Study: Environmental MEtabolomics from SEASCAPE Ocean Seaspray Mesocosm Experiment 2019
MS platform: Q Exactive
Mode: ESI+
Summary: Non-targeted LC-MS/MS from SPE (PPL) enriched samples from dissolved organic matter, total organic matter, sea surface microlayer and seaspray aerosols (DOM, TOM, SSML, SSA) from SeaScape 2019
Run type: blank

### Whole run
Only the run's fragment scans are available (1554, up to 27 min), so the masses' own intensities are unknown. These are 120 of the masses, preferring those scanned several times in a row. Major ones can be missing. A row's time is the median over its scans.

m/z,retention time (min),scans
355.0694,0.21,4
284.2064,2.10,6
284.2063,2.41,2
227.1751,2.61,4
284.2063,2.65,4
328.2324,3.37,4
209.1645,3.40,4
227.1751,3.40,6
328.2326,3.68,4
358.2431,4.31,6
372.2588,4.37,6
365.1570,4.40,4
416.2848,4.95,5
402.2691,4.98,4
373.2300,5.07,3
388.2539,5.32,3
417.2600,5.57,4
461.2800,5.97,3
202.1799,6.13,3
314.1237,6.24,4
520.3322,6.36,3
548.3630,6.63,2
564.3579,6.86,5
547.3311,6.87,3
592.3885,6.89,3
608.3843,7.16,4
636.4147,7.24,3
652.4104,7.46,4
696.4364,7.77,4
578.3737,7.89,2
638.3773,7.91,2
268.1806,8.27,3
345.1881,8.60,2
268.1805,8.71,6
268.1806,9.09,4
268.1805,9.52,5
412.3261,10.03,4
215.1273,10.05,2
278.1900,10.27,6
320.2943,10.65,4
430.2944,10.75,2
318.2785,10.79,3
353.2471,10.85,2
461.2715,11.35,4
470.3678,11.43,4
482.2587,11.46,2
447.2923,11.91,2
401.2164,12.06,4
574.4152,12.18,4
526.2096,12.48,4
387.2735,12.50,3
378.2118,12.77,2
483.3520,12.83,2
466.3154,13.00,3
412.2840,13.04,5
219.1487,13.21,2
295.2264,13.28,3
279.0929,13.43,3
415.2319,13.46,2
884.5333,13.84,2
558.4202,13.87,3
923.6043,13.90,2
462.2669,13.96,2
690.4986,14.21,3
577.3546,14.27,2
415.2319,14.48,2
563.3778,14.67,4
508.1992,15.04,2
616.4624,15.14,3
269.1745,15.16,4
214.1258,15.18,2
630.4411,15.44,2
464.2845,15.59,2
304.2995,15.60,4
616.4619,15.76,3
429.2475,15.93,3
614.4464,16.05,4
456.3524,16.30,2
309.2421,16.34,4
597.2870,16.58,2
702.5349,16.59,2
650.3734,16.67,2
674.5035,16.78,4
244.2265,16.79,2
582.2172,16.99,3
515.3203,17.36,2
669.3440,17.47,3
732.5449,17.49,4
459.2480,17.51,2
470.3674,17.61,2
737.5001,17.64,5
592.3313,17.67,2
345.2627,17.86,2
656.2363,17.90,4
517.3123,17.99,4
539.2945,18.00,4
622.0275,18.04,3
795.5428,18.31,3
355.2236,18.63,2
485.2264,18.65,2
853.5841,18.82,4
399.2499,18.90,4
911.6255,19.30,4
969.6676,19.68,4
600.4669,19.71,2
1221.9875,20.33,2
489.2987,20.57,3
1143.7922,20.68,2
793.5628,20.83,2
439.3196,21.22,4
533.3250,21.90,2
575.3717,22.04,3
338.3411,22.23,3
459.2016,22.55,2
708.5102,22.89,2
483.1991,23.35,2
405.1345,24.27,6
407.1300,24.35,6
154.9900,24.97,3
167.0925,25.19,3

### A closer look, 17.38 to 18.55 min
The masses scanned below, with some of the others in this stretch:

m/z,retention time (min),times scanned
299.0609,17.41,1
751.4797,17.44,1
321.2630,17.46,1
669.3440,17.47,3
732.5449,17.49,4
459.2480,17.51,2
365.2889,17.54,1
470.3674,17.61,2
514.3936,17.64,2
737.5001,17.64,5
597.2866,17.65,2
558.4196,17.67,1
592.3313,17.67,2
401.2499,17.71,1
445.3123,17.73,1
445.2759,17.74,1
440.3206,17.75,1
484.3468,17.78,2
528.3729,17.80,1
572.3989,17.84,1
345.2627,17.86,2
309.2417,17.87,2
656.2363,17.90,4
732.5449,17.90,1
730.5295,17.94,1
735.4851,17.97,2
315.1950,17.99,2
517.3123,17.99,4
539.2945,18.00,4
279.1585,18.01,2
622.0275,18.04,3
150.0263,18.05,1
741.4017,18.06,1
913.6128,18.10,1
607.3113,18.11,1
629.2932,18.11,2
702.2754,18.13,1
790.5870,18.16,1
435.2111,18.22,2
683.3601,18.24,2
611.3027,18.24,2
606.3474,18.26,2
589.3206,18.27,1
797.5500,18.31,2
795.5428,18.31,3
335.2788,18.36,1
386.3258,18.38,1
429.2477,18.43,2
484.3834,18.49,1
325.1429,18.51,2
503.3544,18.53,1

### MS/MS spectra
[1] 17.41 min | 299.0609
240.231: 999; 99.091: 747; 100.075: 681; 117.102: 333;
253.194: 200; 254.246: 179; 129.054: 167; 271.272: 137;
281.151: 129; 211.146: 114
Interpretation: Unknown.

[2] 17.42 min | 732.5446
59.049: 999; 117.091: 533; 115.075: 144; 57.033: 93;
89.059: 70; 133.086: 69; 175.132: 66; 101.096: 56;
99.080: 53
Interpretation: [M+NH4]+ of C36H74O13: PPG (12), CC(O)COC(C)COC(C)COC(C)COC(C)COC(C)COC(C)COC(C)COC(C)COC(C)COC(C)COC(C)CO. (p = 0.93). Likely class: Organooxygen compounds.
Peak assignments:
  175.132 C9H19O3+
  133.086 C6H13O3+
  117.091 C6H13O2+
  115.075 C6H11O2+
  101.096 C6H13O+
  99.080 C6H11O+
  89.059 C4H9O2+
  59.049 C3H7O+
  57.033 C3H5O+
Candidates for C36H74O13 [M+NH4]+, with the chance of each:
  PPG (12), CC(O)COC(C)COC(C)COC(C)COC(C)COC(C)COC(C)COC(C)COC(C)COC(C)COC(C)COC(C)CO, p=0.93
  something else, p=0.07

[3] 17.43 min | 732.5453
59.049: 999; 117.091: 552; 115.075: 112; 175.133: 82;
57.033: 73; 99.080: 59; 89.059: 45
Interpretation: [M+NH4]+ of C36H74O13: PPG (12), CC(O)COC(C)COC(C)COC(C)COC(C)COC(C)COC(C)COC(C)COC(C)COC(C)COC(C)COC(C)CO. (p = 0.93). Likely class: Organooxygen compounds.
Peak assignments:
  175.133 C9H19O3+
  117.091 C6H13O2+
  115.075 C6H11O2+
  99.080 C6H11O+
  89.059 C4H9O2+
  59.049 C3H7O+
  57.033 C3H5O+
Candidates for C36H74O13 [M+NH4]+, with the chance of each:
  PPG (12), CC(O)COC(C)COC(C)COC(C)COC(C)COC(C)COC(C)COC(C)COC(C)COC(C)COC(C)COC(C)CO, p=0.93
  something else, p=0.07

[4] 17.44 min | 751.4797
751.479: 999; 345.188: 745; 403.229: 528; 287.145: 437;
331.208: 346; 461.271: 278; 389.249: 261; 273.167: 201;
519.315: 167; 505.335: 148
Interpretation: Ion C36H72NaO14+, likely [M+Na]+ of C36H72O14; structure open. This ion alone may not settle the call. (p = 0.81).
Peak assignments:
  751.479 C36H72NaO14+ (precursor)
  505.335 C26H49O9+
  461.271 C21H42NaO9+
  403.229 C18H36NaO8+
  389.249 C18H38NaO7+
  345.188 C15H30NaO7+
  331.208 C15H32NaO6+
  287.145 C12H24NaO6+
  273.167 C12H26NaO5+

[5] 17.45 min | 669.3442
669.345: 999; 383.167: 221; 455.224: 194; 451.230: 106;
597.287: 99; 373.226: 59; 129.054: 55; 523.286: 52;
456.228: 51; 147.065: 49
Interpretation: Ion C32H54NaO13+, likely [M+Na]+ of C32H54O13; structure open. (p = 0.95).
Peak assignments:
  669.345 C32H54NaO13+ (precursor)
  523.286 C26H44NaO9+ (C6H10O4 lost)
  455.224 C21H36NaO9+
  383.167 C17H28NaO8+
  147.065 C6H11O4+
  129.054 C6H9O3+

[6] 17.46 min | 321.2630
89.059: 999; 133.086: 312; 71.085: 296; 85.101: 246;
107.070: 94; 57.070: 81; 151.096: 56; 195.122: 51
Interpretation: Ion C17H37O5+, likely [M+H]+ of C17H36O5; structure open. (p = 0.98). Likely class: Organooxygen compounds.
Peak assignments:
  195.122 C8H19O5+ (C9H18 lost)
  151.096 C6H15O4+ (C11H22O lost)
  107.070 C4H11O3+
  85.101 C6H13+
  71.085 C5H11+
  57.070 C4H9+

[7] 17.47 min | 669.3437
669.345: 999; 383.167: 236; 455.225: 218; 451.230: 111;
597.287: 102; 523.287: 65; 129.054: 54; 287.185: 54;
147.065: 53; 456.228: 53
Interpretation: Ion C32H54NaO13+, likely [M+Na]+ of C32H54O13; structure open. (p = 0.95).
Peak assignments:
  669.345 C32H54NaO13+ (precursor)
  523.287 C26H44NaO9+ (C6H10O4 lost)
  451.230 C22H36NaO8+
  383.167 C17H28NaO8+
  287.185 C15H27O5+
  147.065 C6H11O4+
  129.054 C6H9O3+

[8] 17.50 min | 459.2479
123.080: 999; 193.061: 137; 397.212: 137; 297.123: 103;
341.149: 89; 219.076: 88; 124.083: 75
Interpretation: Ion C25H35N2O6+, likely [M+H]+ of C25H34N2O6; structure open. (p = 0.90).
Peak assignments:
  397.212 C23H29N2O4+ (C2H6O2 lost)
  341.149 C19H21N2O4+ (C6H14O2 lost)
  297.123 C17H17N2O3+ (C8H18O3 lost)
  219.076 C11H11N2O3+
  193.061 C9H9N2O3+
  123.080 C8H11O+

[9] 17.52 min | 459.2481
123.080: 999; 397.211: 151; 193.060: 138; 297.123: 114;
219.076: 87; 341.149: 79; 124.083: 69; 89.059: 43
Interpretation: Ion C25H35N2O6+, likely [M+H]+ of C25H34N2O6; structure open. (p = 0.90).
Peak assignments:
  397.211 C23H29N2O4+ (C2H6O2 lost)
  341.149 C19H21N2O4+ (C6H14O2 lost)
  297.123 C17H17N2O3+ (C8H18O3 lost)
  219.076 C11H11N2O3+
  193.060 C9H9N2O3+
  123.080 C8H11O+

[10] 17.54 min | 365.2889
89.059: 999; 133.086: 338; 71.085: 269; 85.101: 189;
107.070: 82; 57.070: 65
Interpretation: Ion C19H41O6+, likely [M+H]+ of C19H40O6; structure open. (p = 0.99). Likely class: Organooxygen compounds.
Peak assignments:
  133.086 C6H13O3+
  107.070 C4H11O3+
  89.059 C4H9O2+
  85.101 C6H13+
  71.085 C5H11+
  57.070 C4H9+

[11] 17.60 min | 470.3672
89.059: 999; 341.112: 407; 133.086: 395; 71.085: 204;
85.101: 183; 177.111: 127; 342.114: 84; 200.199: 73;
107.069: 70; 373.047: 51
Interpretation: [M+NH4]+ of C23H48O8; a weak lead is CCCCCCCCCOCCOCCOCCOCCOCCOCCOCCO or something close to it. (p = 0.52). Likely class: Organooxygen compounds. A better scan would help confirm this.
Peak assignments:
  133.086 C6H13O3+
  107.069 C4H11O3+
  89.059 C4H9O2+
  85.101 C6H13+
  71.085 C5H11+
Candidates for C23H48O8 [M+NH4]+, with the chance of each:
  CCCCCCCCCOCCOCCOCCOCCOCCOCCOCCO, p=0.37
  CCC(C)CCCCCOCCOCCOCCOCCOCCOCCOCCO (in silico), p=0.03
  CC(C)CCCCCCOCCOCCOCCOCCOCCOCCOCCO (in silico), p=0.03
  something else, p=0.57

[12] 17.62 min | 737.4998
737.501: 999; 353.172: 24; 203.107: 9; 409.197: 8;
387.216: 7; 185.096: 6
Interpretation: [M+Na]+ of C36H74O13; a weak lead is PPG (12), CC(O)COC(C)COC(C)COC(C)COC(C)COC(C)COC(C)COC(C)COC(C)COC(C)COC(C)COC(C)CO or something close to it. This ion alone may not settle the call. (p = 0.61).
Peak assignments:
  737.501 C36H74NaO13+ (precursor)
  387.216 C23H31O5+
  203.107 C13H15O2+
  185.096 C13H13O+

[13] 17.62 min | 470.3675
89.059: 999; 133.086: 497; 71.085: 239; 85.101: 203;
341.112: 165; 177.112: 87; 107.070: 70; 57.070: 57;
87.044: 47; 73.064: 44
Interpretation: [M+NH4]+ of C23H48O8; a weak lead is CCCCCCCCCOCCOCCOCCOCCOCCOCCOCCO or something close to it. (p = 0.52). Likely class: Organooxygen compounds.
Peak assignments:
  177.112 C8H17O4+
  133.086 C6H13O3+
  107.070 C4H11O3+
  89.059 C4H9O2+
  87.044 C4H7O2+
  85.101 C6H13+
  73.064 C4H9O+
  71.085 C5H11+
  57.070 C4H9+
Candidates for C23H48O8 [M+NH4]+, with the chance of each:
  CCCCCCCCCOCCOCCOCCOCCOCCOCCOCCO, p=0.41
  CCC(C)CCCCCOCCOCCOCCOCCOCCOCCOCCO (in silico), p=0.03
  CC(C)CCCCCCOCCOCCOCCOCCOCCOCCOCCO (in silico), p=0.03
  something else, p=0.53

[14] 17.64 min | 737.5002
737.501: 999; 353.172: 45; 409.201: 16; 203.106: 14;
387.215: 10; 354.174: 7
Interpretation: Likely PPG (12), CC(O)COC(C)COC(C)COC(C)COC(C)COC(C)COC(C)COC(C)COC(C)COC(C)COC(C)COC(C)CO (C36H74O13, [M+Na]+). (p = 0.84). Likely class: Organooxygen compounds. This ion alone may not settle the call.
Peak assignments:
  737.501 C36H74NaO13+ (precursor)
  387.215 C23H31O5+
  203.106 C13H15O2+

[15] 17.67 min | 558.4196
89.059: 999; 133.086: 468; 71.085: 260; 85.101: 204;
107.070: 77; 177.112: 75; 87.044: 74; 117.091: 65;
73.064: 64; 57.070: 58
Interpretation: Tentatively CCCCCCCCCOCCOCCOCCOCCOCCOCCOCCOCCOCCO (C27H56O10, [M+NH4]+). (p = 0.55). Likely class: Organooxygen compounds.
Peak assignments:
  177.112 C8H17O4+
  133.086 C6H13O3+
  117.091 C6H13O2+
  107.070 C4H11O3+
  89.059 C4H9O2+
  87.044 C4H7O2+
  85.101 C6H13+
  73.064 C4H9O+
  71.085 C5H11+
  57.070 C4H9+
Candidates for C27H56O10 [M+NH4]+, with the chance of each:
  CCCCCCCCCOCCOCCOCCOCCOCCOCCOCCOCCOCCO, p=0.55
  something else, p=0.45

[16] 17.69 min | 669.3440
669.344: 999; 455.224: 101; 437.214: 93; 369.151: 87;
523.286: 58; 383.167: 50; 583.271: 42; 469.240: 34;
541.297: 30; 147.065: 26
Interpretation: Ion C32H54NaO13+, likely [M+Na]+ of C32H54O13; structure open. (p = 0.88).
Peak assignments:
  669.344 C32H54NaO13+ (precursor)
  583.271 C27H44NaO12+ (C5H10O lost)
  541.297 C26H46NaO10+ (C6H8O3 lost)
  523.286 C26H44NaO9+ (C6H10O4 lost)
  469.240 C22H38NaO9+
  455.224 C21H36NaO9+
  437.214 C21H34NaO8+
  383.167 C17H28NaO8+
  369.151 C16H26NaO8+
  147.065 C6H11O4+

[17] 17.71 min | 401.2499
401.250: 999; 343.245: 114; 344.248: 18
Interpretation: Ion formula probably C19H38NaO7+. (p = 0.68).
Peak assignments:
  401.250 C19H38NaO7+ (precursor)
  343.245 C17H36NaO5+ (C2H2O2 lost)

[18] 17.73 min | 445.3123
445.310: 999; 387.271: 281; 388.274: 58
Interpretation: The ion is C22H46NaO7+. (p = 0.95). Likely class: Organooxygen compounds. This ion alone may not settle the call.
Peak assignments:
  445.310 C22H46NaO7+ (precursor)
  387.271 C19H40NaO6+ (C3H6O lost)

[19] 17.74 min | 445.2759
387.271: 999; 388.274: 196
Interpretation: Ion formula probably C21H42NaO8+. (p = 0.78).
Peak assignments:
  387.271 C19H40NaO6+ (C2H2O2 lost)

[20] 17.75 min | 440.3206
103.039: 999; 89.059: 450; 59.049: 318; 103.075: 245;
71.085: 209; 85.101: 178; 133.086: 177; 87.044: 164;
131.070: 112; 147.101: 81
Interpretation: Likely CCCCCCCCCOCCOCCOCCOCCOCCOCC(=O)O (C21H42O8, [M+NH4]+). (p = 0.75). Likely class: Carboxylic acids and derivatives.
Peak assignments:
  147.101 C7H15O3+
  133.086 C6H13O3+
  131.070 C6H11O3+
  103.075 C5H11O2+
  103.039 C4H7O3+
  89.059 C4H9O2+
  87.044 C4H7O2+
  85.101 C6H13+
  71.085 C5H11+
  59.049 C3H7O+
Candidates for C21H42O8 [M+NH4]+, with the chance of each:
  CCCCCCCCCOCCOCCOCCOCCOCCOCC(=O)O, p=0.75
  something else, p=0.25

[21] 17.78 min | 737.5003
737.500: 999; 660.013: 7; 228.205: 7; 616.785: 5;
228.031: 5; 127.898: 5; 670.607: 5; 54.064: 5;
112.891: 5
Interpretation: The ion is C36H74NaO13+. This ion alone may not settle the call.

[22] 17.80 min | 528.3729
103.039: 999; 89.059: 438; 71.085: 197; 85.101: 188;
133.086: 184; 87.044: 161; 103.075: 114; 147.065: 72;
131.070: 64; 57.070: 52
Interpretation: Tentatively CCCCCCCCCOCCOCCOCCOCCOCCOCCOCCOCC(=O)O (C25H50O10, [M+NH4]+). (p = 0.69). Likely class: Carboxylic acids and derivatives.
Peak assignments:
  147.065 C6H11O4+
  133.086 C6H13O3+
  131.070 C6H11O3+
  103.075 C5H11O2+
  103.039 C4H7O3+
  89.059 C4H9O2+
  87.044 C4H7O2+
  85.101 C6H13+
  71.085 C5H11+
  57.070 C4H9+
Candidates for C25H50O10 [M+NH4]+, with the chance of each:
  CCCCCCCCCOCCOCCOCCOCCOCCOCCOCCOCC(=O)O, p=0.69
  something else, p=0.31

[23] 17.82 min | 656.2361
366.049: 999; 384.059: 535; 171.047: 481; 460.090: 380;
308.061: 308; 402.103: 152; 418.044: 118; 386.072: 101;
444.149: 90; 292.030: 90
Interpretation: Tentative formulas, best first: C30H42NO13S+, score 0.08.

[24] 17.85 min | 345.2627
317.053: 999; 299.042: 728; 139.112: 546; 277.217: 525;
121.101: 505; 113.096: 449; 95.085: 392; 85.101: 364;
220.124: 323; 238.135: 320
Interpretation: Ion C19H37O5+, likely [M+H]+ of C19H36O5; structure open. (p = 0.77).
Peak assignments:
  139.112 C9H15O+
  121.101 C9H13+
  113.096 C7H13O+
  95.085 C7H11+
  85.101 C6H13+

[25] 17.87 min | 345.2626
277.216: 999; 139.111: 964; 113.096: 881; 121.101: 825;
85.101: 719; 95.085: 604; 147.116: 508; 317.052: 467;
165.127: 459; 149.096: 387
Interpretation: Ion C19H37O5+, likely [M+H]+ of C19H36O5; structure open. (p = 0.75).
Peak assignments:
  277.216 C18H29O2+
  165.127 C11H17O+
  149.096 C10H13O+
  147.116 C11H15+
  139.111 C9H15O+
  121.101 C9H13+
  113.096 C7H13O+
  95.085 C7H11+
  85.101 C6H13+

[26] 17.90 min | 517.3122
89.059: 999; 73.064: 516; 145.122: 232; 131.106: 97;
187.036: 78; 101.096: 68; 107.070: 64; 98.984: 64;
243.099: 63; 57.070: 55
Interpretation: Ion formula probably C23H50O10P+. (p = 0.61).
Peak assignments:
  243.099 C8H20O6P+
  187.036 C4H12O6P+
  145.122 C8H17O2+
  131.106 C7H15O2+
  107.070 C4H11O3+
  101.096 C6H13O+
  98.984 H4O4P+
  89.059 C4H9O2+
  73.064 C4H9O+
  57.070 C4H9+

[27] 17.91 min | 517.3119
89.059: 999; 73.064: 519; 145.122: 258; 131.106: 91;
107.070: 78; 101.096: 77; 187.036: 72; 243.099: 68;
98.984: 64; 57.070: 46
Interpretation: Ion formula probably C23H50O10P+. (p = 0.61).
Peak assignments:
  243.099 C8H20O6P+
  187.036 C4H12O6P+
  145.122 C8H17O2+
  131.106 C7H15O2+
  107.070 C4H11O3+
  101.096 C6H13O+
  98.984 H4O4P+
  89.059 C4H9O2+
  73.064 C4H9O+
  57.070 C4H9+

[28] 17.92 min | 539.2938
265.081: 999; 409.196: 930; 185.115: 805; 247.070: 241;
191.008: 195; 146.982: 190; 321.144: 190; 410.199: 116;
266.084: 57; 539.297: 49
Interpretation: Ion formula probably C23H49NaO10P+. (p = 0.58).
Peak assignments:
  539.297 C23H49NaO10P+ (precursor)
  409.196 C16H35NaO8P+ (C7H14O2 lost)
  321.144 C12H27NaO6P+
  265.081 C8H19NaO6P+
  247.070 C8H17NaO5P+
  191.008 C4H9NaO5P+
  185.115 C8H18NaO3+
  146.982 C2H5NaO4P+

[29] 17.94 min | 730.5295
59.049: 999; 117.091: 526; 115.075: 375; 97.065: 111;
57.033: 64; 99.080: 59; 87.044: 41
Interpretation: Ion formula probably C36H76NO13+. (p = 0.67).
Peak assignments:
  117.091 C6H13O2+
  115.075 C6H11O2+
  99.080 C6H11O+
  97.065 C6H9O+
  87.044 C4H7O2+
  59.049 C3H7O+
  57.033 C3H5O+
Candidates for C36H72O13 [M+NH4]+, with the chance of each:
  CC(O)COC(C)COC(C)COC(C)COC(C)COC(C)COC(C)COC(C)COC(C)COC(C)COC(C)COCC1CO1 (in silico), p=0.12
  something else, p=0.88

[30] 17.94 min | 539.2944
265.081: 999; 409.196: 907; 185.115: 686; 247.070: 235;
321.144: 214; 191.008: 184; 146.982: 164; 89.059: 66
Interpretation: Ion formula probably C23H49NaO10P+. (p = 0.58).
Peak assignments:
  409.196 C16H35NaO8P+ (C7H14O2 lost)
  321.144 C12H27NaO6P+
  265.081 C8H19NaO6P+
  247.070 C8H17NaO5P+
  191.008 C4H9NaO5P+
  185.115 C8H18NaO3+
  146.982 C2H5NaO4P+
  89.059 C4H9O2+

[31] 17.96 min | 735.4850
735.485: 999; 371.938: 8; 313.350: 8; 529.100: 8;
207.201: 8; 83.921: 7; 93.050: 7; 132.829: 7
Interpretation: Ion formula probably C36H72NaO13+. This ion alone may not settle the call.

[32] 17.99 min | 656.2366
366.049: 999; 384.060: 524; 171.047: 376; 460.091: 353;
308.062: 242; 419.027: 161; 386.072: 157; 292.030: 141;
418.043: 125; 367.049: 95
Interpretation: No confident match or formula.

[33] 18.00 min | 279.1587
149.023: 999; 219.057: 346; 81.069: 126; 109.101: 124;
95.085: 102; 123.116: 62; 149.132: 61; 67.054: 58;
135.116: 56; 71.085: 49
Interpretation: Ion C16H23O4+, likely [M+H]+ of C16H22O4; structure open. (p = 1.00). Likely class: Benzene and substituted derivatives.
Peak assignments:
  149.132 C11H17+ (C5H6O4 lost)
  149.023 C8H5O3+ (C8H18O lost)
  135.116 C10H15+ (C6H8O4 lost)
  123.116 C9H15+ (C7H8O4 lost)
  109.101 C8H13+ (C8H10O4 lost)
  95.085 C7H11+ (C9H12O4 lost)
  81.069 C6H9+ (C10H14O4 lost)
  71.085 C5H11+
  67.054 C5H7+
Candidates for C16H22O4 [M+H]+, with the chance of each:
  Dibutyl phthalate, CCCCOC(=O)c1ccccc1C(=O)OCCCC, p=0.27
  Diisobutyl phthalate, CC(C)COC(=O)c1ccccc1C(=O)OCC(C)C, p=0.07
  Di-tert-butyl phthalate, CC(C)(C)OC(=O)c1ccccc1C(=O)OC(C)(C)C, p=0.06
  Octyl hydrogen phthalate, CCCCCCCCOC(=O)c1ccccc1C(=O)O, p=0.04
  something else, p=0.56

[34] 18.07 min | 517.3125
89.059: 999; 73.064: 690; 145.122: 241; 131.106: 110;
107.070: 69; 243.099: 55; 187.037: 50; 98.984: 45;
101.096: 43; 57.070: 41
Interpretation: Ion formula probably C23H50O10P+. (p = 0.61).
Peak assignments:
  243.099 C8H20O6P+
  187.037 C4H12O6P+
  145.122 C8H17O2+
  131.106 C7H15O2+
  107.070 C4H11O3+
  101.096 C6H13O+
  98.984 H4O4P+
  89.059 C4H9O2+
  73.064 C4H9O+
  57.070 C4H9+

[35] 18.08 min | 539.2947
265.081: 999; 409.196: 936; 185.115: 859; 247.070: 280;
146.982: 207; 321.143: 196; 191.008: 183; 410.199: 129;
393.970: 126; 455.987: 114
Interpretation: Ion formula probably C23H49NaO10P+. (p = 0.58).
Peak assignments:
  409.196 C16H35NaO8P+ (C7H14O2 lost)
  321.143 C12H27NaO6P+
  265.081 C8H19NaO6P+
  247.070 C8H17NaO5P+
  191.008 C4H9NaO5P+
  185.115 C8H18NaO3+
  146.982 C2H5NaO4P+

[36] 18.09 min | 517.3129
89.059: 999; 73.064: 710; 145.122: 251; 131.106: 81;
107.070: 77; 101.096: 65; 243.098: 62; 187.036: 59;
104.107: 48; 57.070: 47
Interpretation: Ion formula probably C23H50O10P+. (p = 0.61).
Peak assignments:
  243.098 C8H20O6P+
  187.036 C4H12O6P+
  145.122 C8H17O2+
  131.106 C7H15O2+
  107.070 C4H11O3+
  101.096 C6H13O+
  89.059 C4H9O2+
  73.064 C4H9O+
  57.070 C4H9+

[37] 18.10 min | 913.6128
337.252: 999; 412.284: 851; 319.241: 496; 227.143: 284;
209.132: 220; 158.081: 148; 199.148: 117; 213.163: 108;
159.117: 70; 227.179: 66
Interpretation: Tentatively CC(CCC(=O)NCC(=O)OC1CCC2(C)C(C1)CC(O)C1C2CC(O)C2(C)C(C(C)CCC(=O)NCC(=O)O)CCC12)C1CCC2C3C(O)CC4CC(O)CCC4(C)C3CC(O)C12C (C52H84N2O11, [M+H]+). (p = 0.60).
Peak assignments:
  412.284 C26H38NO3+
  337.252 C24H33O+
  319.241 C24H31+
  227.179 C17H23+
  227.143 C16H19O+
  213.163 C16H21+
  209.132 C16H17+
  199.148 C15H19+
  159.117 C12H15+
  158.081 C7H12NO3+
Candidates for C52H84N2O11 [M+H]+, with the chance of each:
  CC(CCC(=O)NCC(=O)OC1CCC2(C)C(C1)CC(O)C1C2CC(O)C2(C)C(C(C)CCC(=O)NCC(=O)O)CCC12)C1CCC2C3C(O)CC4CC(O)CCC4(C)C3CC(O)C12C, p=0.60
  something else, p=0.40

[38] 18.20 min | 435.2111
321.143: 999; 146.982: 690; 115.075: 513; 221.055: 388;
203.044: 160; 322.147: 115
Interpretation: Ion C18H37NaO8P+, likely [M+Na]+ of C18H37O8P; structure open. (p = 0.97). Likely class: Organic phosphoric acids and derivatives.
Peak assignments:
  321.143 C12H27NaO6P+ (C6H10O2 lost)
  221.055 C6H15NaO5P+
  203.044 C6H13NaO4P+
  146.982 C2H5NaO4P+
  115.075 C6H11O2+
Candidates for C18H37O8P [M+Na]+, with the chance of each:
  bis(2-butoxyethyl) 2-(4-oxobutoxy)ethyl phosphate, CCCCOCCOP(=O)(OCCOCCCC)OCCOCCCC=O, p=0.11
  CCCCOCCOP(=O)(OCCOCCCC)OCCOC(=O)CCC (in silico), p=0.08
  CCCCOCCOP(=O)(OCCOCCCC)OCCOC(=O)C(C)C (in silico), p=0.03
  something else, p=0.78

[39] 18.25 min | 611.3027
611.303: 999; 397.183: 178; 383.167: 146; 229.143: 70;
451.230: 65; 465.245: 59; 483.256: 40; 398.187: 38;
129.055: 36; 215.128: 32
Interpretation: Ion C29H48NaO12+, likely [M+Na]+ of C29H48O12; structure open. (p = 0.88).
Peak assignments:
  611.303 C29H48NaO12+ (precursor)
  465.245 C23H38NaO8+ (C6H10O4 lost)
  451.230 C22H36NaO8+ (C7H12O4 lost)
  397.183 C18H30NaO8+
  383.167 C17H28NaO8+
  229.143 C12H21O4+
  215.128 C11H19O4+
  129.055 C6H9O3+

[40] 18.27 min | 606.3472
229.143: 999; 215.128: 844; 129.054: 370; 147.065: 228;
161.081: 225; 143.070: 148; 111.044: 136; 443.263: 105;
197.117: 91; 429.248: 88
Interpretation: Appears at about the same time as scan 39, and together they fit one molecule, C29H48O12, as [M+Na]+ there and [M+NH4]+ here. That would make the ion C29H52NO12+.
Peak assignments:
  443.263 C23H39O8+ (C6H13NO4 lost)
  429.248 C22H37O8+ (C7H15NO4 lost)
  229.143 C12H21O4+
  215.128 C11H19O4+
  197.117 C11H17O3+
  161.081 C7H13O4+
  147.065 C6H11O4+
  143.070 C7H11O3+
  129.054 C6H9O3+
  111.044 C6H7O2+

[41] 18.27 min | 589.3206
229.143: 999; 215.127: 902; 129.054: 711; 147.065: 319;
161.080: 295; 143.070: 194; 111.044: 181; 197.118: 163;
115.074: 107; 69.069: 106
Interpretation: Comes out with scan 39, and together they fit one molecule, C29H48O12, as [M+Na]+ there and [M+H]+ here. That would make the ion C29H49O12+.
Peak assignments:
  229.143 C12H21O4+
  215.127 C11H19O4+
  197.118 C11H17O3+
  161.080 C7H13O4+
  147.065 C6H11O4+
  143.070 C7H11O3+
  129.054 C6H9O3+
  111.044 C6H7O2+
  69.069 C5H9+

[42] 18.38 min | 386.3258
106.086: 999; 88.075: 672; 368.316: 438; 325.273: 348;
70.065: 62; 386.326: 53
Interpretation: The ion is C22H44NO4+. (p = 1.00). Likely class: Fatty Acyls.
Peak assignments:
  386.326 C22H44NO4+ (precursor)
  368.316 C22H42NO3+ (H2O lost)
  325.273 C20H37O3+ (C2H7NO lost)
  106.086 C4H12NO2+
  88.075 C4H10NO+
  70.065 C4H8N+

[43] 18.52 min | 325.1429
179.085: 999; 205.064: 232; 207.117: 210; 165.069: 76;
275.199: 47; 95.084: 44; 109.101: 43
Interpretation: Ion C20H21O4+, likely [M+H]+ of C20H20O4; structure open. (p = 0.93).
Peak assignments:
  207.117 C16H15+ (C4H6O4 lost)
  205.064 C15H9O+ (C5H12O3 lost)
  179.085 C14H11+ (C6H10O4 lost)
  165.069 C13H9+ (C7H12O4 lost)
  109.101 C8H13+
  95.084 C7H11+

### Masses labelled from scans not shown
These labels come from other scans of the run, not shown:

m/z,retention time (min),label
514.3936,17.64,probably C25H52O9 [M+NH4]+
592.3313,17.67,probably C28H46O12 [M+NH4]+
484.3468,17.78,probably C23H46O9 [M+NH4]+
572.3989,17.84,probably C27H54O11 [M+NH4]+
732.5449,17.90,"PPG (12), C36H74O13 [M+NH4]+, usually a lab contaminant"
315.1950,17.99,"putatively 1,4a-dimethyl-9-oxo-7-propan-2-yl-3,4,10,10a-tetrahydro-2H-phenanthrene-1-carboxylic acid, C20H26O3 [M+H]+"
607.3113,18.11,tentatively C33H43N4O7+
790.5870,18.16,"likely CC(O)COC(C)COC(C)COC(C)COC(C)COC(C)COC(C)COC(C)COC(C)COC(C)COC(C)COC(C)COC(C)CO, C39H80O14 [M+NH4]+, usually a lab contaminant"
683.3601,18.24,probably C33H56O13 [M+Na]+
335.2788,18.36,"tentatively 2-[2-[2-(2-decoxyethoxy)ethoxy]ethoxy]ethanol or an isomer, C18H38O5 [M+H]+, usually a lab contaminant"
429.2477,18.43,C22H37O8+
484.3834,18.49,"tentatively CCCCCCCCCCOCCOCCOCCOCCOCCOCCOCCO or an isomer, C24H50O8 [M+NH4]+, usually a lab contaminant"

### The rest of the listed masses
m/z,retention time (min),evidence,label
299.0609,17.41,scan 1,unknown
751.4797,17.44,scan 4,probably C36H72O14 [M+Na]+
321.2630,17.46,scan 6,probably C17H36O5 [M+H]+
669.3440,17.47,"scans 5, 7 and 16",probably C32H54O13 [M+Na]+
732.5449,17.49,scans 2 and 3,"PPG (12), C36H74O13 [M+NH4]+, usually a lab contaminant"
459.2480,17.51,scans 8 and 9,probably C25H34N2O6 [M+H]+
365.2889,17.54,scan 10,probably C19H40O6 [M+H]+
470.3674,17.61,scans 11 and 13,"tentatively CCCCCCCCCOCCOCCOCCOCCOCCOCCOCCO or an isomer, C23H48O8 [M+NH4]+, usually a lab contaminant"
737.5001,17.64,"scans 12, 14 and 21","likely PPG (12), C36H74O13 [M+Na]+, usually a lab contaminant"
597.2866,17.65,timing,probably [M+Na]+ of the molecule that gives 592.3313 (C28H46O12)
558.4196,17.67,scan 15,"tentatively CCCCCCCCCOCCOCCOCCOCCOCCOCCOCCOCCOCCO, C27H56O10 [M+NH4]+, usually a lab contaminant"
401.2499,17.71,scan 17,tentatively C19H38NaO7+
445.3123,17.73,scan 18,probably C22H46NaO7+
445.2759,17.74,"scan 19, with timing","probably [M+Na]+ of the molecule that gives 440.3206 (likely CCCCCCCCCOCCOCCOCCOCCOCCOCC(=O)O), usually a lab contaminant"
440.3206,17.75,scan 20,"likely CCCCCCCCCOCCOCCOCCOCCOCCOCC(=O)O, C21H42O8 [M+NH4]+, usually a lab contaminant"
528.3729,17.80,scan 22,"tentatively CCCCCCCCCOCCOCCOCCOCCOCCOCCOCCOCC(=O)O, C25H50O10 [M+NH4]+, usually a lab contaminant"
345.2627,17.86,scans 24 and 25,probably C19H36O5 [M+H]+
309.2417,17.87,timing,probably [M+H-2H2O]+ of the molecule that gives 345.2627 (C19H36O5)
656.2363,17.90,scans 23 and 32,unknown
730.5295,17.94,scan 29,tentatively C36H76NO13+
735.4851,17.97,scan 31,tentatively C36H72NaO13+
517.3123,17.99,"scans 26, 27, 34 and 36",tentatively C23H50O10P+
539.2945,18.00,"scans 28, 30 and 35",tentatively C23H49NaO10P+
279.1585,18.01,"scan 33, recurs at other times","probably C16H22O4 [M+H]+ (perhaps background, or a peak's tail)"
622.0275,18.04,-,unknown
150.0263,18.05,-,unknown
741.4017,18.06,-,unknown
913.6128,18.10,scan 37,"tentatively CC(CCC(=O)NCC(=O)OC1CCC2(C)C(C1)CC(O)C1C2CC(O)C2(C)C(C(C)CCC(=O)NCC(=O)O)CCC12)C1CCC2C3C(O)CC4CC(O)CCC4(C)C3CC(O)C12C, C52H84N2O11 [M+H]+"
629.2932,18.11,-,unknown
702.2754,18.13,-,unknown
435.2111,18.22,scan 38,probably C18H37O8P [M+Na]+
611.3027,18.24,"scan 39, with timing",probably [M+Na]+ of the molecule that gives 606.3474 (C29H48O12)
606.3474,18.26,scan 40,probably C29H48O12 [M+NH4]+
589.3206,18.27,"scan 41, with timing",probably [M+H]+ of the molecule that gives 606.3474 (C29H48O12)
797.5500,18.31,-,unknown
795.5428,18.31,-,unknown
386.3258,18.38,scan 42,C22H44NO4+
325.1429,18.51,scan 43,probably C20H20O4 [M+H]+
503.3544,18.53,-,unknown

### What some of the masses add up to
- At 17.67 min, 2 masses probably come from one molecule, C28H46O12: 592.3313 [M+NH4]+ and 597.2866 [M+Na]+.
- At 17.75 min, 2 masses probably come from one molecule, likely CCCCCCCCCOCCOCCOCCOCCOCCOCC(=O)O (C21H42O8), usually a lab contaminant: 440.3206 [M+NH4]+ and 445.2759 [M+Na]+.
- At 17.86 min, 2 masses probably come from one molecule, C19H36O5: 345.2627 [M+H]+ and 309.2417 [M+H-2H2O]+.
- At 18.26 min, 3 masses probably come from one molecule, C29H48O12: 606.3474 [M+NH4]+, 589.3206 [M+H]+ and 611.3027 [M+Na]+.